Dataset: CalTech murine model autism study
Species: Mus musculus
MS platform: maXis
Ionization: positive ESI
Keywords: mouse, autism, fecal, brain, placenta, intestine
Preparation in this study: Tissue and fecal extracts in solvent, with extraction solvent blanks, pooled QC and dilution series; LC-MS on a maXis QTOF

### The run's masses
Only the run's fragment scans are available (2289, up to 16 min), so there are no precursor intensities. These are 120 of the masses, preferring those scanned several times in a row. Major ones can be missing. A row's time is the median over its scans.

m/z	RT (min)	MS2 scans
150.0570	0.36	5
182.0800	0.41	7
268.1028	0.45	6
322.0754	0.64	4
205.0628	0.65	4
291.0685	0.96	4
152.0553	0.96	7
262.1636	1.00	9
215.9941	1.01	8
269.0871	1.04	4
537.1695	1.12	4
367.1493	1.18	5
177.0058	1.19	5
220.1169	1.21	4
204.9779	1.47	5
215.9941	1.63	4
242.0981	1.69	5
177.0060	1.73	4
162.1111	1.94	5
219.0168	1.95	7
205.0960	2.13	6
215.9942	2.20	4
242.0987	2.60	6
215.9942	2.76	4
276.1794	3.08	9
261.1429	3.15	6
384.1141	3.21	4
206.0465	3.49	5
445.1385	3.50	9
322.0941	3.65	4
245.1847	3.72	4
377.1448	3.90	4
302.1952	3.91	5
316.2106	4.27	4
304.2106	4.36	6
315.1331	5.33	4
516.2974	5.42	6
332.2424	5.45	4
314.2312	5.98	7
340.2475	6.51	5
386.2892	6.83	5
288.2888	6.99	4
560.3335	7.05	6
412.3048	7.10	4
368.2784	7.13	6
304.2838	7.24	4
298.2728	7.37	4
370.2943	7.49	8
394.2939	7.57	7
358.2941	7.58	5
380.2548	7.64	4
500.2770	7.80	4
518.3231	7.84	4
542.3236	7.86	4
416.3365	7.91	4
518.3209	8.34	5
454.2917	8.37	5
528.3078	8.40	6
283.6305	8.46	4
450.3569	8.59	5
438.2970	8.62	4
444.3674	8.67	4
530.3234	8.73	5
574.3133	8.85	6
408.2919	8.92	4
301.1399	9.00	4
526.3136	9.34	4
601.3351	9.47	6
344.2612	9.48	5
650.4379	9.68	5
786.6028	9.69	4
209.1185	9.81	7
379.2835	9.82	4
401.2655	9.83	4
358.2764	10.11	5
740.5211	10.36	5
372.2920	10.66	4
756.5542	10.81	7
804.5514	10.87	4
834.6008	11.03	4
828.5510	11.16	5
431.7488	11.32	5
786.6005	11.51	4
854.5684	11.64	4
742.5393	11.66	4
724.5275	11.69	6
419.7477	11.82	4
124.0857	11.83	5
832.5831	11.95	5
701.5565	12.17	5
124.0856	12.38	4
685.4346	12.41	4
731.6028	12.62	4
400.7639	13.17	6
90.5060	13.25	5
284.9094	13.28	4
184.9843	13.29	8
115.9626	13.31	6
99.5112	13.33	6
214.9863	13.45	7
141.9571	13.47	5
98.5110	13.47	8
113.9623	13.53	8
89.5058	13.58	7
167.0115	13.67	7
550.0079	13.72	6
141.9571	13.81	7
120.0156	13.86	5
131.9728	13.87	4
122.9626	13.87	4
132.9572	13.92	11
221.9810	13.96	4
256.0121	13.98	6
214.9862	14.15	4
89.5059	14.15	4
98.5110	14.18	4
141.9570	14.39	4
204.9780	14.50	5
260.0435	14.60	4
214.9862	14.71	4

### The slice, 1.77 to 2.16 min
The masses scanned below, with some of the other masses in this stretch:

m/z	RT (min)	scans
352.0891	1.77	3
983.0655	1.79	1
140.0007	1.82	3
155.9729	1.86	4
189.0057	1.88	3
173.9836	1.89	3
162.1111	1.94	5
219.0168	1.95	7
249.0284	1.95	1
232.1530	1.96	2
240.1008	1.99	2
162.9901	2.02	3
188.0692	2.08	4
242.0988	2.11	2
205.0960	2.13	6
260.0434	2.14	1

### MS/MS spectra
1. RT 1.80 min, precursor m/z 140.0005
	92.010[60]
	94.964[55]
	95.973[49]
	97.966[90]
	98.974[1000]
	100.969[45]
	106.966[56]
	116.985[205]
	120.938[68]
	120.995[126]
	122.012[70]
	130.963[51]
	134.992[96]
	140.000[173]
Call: Reads as inorganic or metal-containing ion.

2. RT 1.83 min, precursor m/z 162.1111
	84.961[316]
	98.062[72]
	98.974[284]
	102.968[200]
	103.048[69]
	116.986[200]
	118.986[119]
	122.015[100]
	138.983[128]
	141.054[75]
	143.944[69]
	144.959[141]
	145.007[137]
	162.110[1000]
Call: Reads as inorganic or metal-containing ion. A better scan would help confirm this.

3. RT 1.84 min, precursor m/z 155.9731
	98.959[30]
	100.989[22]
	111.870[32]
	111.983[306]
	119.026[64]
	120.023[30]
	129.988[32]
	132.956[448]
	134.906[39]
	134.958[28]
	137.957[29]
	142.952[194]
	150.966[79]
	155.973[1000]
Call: Reads as inorganic or metal-containing ion.

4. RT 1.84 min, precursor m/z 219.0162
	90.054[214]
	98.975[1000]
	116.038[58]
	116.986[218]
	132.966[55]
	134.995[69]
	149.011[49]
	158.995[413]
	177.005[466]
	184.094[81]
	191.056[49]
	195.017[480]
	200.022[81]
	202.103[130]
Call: Reads as metal adduct ion.

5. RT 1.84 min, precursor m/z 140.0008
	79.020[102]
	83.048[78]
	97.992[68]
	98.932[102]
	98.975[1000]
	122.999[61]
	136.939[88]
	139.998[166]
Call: Best ion formula, uncertain: C2H6NO4S+. A better scan would help confirm this.

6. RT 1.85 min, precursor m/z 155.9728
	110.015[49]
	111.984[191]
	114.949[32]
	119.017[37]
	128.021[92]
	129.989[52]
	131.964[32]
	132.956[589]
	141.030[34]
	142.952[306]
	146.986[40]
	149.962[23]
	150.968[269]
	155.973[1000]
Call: Reads as inorganic or metal-containing ion.

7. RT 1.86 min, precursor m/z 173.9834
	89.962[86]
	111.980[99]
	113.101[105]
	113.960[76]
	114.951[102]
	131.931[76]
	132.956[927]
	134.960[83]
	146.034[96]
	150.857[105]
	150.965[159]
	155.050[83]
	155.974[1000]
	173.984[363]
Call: Reads as inorganic or metal-containing ion.

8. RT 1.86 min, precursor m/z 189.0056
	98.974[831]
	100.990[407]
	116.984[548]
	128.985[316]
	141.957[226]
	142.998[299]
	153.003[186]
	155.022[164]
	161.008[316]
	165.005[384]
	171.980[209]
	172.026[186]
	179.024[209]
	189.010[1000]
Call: Mass differences fit NH3 to 171.980, C2H4O2 to 128.985. Tentative formulas, best first: C6H6ClN2O3+ 0.71. If right, neutral C6H5ClN2O3, [M+H]+. Assuming C6H6ClN2O3+: fragment formulas: 171.980 C6H3ClNO3+, 128.985 C4H2ClN2O+, 116.984 C3H2ClN2O+, 100.990 C3H2ClN2+, 98.974 C3ClN2+.

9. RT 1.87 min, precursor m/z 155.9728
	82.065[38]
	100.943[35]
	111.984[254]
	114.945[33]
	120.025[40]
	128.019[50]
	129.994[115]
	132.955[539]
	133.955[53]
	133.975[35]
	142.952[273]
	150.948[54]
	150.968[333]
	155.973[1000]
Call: Reads as inorganic or metal-containing ion.

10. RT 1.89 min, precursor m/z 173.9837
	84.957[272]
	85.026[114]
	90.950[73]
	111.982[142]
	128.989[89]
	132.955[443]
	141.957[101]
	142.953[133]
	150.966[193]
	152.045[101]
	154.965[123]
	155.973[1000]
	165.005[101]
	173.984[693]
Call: Reads as inorganic or metal-containing ion.

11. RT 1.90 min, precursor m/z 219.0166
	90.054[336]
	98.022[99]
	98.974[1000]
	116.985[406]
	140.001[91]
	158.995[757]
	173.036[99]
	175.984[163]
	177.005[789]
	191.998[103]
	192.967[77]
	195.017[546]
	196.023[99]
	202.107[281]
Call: Reads as metal adduct ion.

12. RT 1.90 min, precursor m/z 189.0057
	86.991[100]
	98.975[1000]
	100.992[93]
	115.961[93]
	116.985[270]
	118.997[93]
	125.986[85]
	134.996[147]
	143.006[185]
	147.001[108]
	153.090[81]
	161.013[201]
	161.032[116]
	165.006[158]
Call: Best ion formula, uncertain: C6H6ClN2O3+. A better scan would help confirm this.

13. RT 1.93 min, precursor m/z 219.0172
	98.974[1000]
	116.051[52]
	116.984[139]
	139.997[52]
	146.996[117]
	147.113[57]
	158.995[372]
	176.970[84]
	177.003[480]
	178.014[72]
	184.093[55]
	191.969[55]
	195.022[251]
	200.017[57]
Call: Reads as metal adduct ion.

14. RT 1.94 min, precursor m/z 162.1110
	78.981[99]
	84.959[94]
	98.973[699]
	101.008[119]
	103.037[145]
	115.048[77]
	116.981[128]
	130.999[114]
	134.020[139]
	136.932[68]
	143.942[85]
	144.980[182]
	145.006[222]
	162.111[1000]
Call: Reads as inorganic or metal-containing ion. A better scan would help confirm this.

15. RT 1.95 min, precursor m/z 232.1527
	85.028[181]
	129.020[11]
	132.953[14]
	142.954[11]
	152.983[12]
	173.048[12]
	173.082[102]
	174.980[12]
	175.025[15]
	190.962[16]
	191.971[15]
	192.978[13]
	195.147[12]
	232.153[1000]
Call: Best ion formula, uncertain: C11H22NO4+.
Peak formulas, by exact mass: 232.153: C11H22NO4+ precursor; 85.028: C4H5O2+

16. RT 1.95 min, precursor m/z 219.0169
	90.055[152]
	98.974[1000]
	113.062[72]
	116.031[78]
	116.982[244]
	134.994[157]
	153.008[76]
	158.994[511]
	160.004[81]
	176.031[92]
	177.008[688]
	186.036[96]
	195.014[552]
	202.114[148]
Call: Reads as metal adduct ion.

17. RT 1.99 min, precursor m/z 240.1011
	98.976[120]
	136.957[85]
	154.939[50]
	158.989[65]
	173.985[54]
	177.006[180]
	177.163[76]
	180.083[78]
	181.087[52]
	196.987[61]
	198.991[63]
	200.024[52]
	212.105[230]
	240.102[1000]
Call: Best ion formula, uncertain: C15H14NO2+.

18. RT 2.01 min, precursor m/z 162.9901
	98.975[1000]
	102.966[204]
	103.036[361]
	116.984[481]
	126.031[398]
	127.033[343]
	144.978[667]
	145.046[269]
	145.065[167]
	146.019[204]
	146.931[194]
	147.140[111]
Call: Reads as inorganic or metal-containing ion. A better scan would help confirm this.

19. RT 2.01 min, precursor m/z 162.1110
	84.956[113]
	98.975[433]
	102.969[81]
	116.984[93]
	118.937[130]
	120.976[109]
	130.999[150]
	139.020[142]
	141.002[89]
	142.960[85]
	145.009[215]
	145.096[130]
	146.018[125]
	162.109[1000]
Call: Reads as inorganic or metal-containing ion. A better scan would help confirm this.

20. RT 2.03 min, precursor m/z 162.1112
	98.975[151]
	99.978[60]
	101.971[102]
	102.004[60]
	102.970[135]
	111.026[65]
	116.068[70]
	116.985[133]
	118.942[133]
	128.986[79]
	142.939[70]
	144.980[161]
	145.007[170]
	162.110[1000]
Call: Reads as inorganic or metal-containing ion. A better scan would help confirm this.

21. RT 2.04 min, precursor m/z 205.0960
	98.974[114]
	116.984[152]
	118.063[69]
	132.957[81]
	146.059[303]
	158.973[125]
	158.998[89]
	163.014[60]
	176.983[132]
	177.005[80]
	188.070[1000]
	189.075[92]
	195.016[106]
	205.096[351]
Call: Tentatively 2-(1H-indol-3-ylmethylamino)acetic acid, O=C(O)CNCc1c[nH]c2ccccc12 (C11H12N2O2, [M+H]+).
Peak formulas, by exact mass: 205.096: C11H13N2O2+ precursor; 188.070: C11H10NO2+ (loss of NH3); 146.059: C9H8NO+ (loss of C2H5NO)
Candidates for C11H12N2O2 [M+H]+, with the chance of each: 2-(1H-indol-3-ylmethylamino)acetic acid, O=C(O)CNCc1c[nH]c2ccccc12: 0.63; Tryptophan, NC(Cc1c[nH]c2ccccc12)C(=O)O: 0.14; other: 0.23

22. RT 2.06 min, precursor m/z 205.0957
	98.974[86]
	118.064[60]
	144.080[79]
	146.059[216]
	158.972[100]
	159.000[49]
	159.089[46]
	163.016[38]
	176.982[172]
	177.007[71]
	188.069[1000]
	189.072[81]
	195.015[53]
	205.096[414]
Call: [M+H]+ of C11H12N2O2, probably Tryptophan, NC(Cc1c[nH]c2ccccc12)C(=O)O. Class: Indoles and derivatives.
Peak formulas, by exact mass: 205.096: C11H13N2O2+ precursor; 188.069: C11H10NO2+ (loss of NH3); 146.059: C9H8NO+ (loss of C2H5NO); 144.080: C10H10N+ (loss of CH3NO2); 118.064: C8H8N+ (loss of C3H5NO2)
Candidates for C11H12N2O2 [M+H]+, with the chance of each: Tryptophan, NC(Cc1c[nH]c2ccccc12)C(=O)O: 0.82; other: 0.18

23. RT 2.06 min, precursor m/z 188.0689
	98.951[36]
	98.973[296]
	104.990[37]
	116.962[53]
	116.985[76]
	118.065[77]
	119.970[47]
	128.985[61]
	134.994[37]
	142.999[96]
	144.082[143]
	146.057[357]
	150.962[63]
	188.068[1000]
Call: Comes out with scan 22, and the two masses fit one molecule, C11H12N2O2, as [M+H]+ there and [M+H-NH3]+ here. From this scan alone: Mass differences fit C2H2O to 146.057. Fragments with one fitting formula: 118.065 C8H8N+.

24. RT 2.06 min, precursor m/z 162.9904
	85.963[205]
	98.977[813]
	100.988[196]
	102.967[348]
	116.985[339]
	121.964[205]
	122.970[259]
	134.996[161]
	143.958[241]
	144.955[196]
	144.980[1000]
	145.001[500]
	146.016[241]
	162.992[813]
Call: Reads as inorganic or metal-containing ion.

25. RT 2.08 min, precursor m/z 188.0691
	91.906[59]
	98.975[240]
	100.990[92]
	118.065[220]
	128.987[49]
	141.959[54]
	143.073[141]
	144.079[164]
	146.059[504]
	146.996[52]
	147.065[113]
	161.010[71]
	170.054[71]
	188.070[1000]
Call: Elutes with scan 22, and the two masses fit one molecule, C11H12N2O2, as [M+H]+ there and [M+H-NH3]+ here. The ion is then C11H10NO2+.

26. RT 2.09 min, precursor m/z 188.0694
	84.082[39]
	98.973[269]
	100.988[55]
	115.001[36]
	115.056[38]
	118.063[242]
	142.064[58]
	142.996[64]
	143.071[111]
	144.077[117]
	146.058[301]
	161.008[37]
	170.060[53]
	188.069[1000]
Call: Comes out with scan 22, and the two masses fit one molecule, C11H12N2O2, as [M+H]+ there and [M+H-NH3]+ here. So this ion is probably C11H10NO2+.

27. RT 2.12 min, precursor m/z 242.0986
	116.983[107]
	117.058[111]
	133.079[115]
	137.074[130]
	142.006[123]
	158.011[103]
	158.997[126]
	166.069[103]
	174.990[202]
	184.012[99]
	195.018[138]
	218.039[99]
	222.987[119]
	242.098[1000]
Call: The ion is C9H17NNaO5+. Another ion of the same compound would help confirm this.

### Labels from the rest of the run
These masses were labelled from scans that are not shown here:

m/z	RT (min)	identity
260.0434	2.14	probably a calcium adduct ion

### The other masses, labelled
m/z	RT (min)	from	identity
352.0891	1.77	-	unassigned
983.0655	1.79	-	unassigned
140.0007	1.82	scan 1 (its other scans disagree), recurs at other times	probably an inorganic or metal-containing ion (perhaps background, or a peak's tail)
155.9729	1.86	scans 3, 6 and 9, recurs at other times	probably an inorganic or metal-containing ion (perhaps background, or a peak's tail)
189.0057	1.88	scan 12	tentatively C6H6ClN2O3+
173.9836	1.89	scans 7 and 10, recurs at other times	probably an inorganic or metal-containing ion (perhaps background, or a peak's tail)
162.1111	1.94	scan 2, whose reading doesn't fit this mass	unassigned
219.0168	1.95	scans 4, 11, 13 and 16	probably a metal adduct ion
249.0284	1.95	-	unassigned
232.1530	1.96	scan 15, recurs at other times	tentatively C11H22NO4+ (perhaps background, or a peak's tail)
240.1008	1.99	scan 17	tentatively C15H14NO2+
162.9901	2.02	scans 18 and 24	probably an inorganic or metal-containing ion
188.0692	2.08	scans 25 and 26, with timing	probably [M+H-NH3]+ of the molecule that gives 205.0960 (likely Tryptophan)
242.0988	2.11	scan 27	probably C9H17NNaO5+
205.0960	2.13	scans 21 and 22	likely Tryptophan, C11H12N2O2 [M+H]+

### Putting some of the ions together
- At 2.13 min, 2 masses probably come from one molecule, likely Tryptophan (C11H12N2O2): 205.0960 [M+H]+ and 188.0692 [M+H-NH3]+.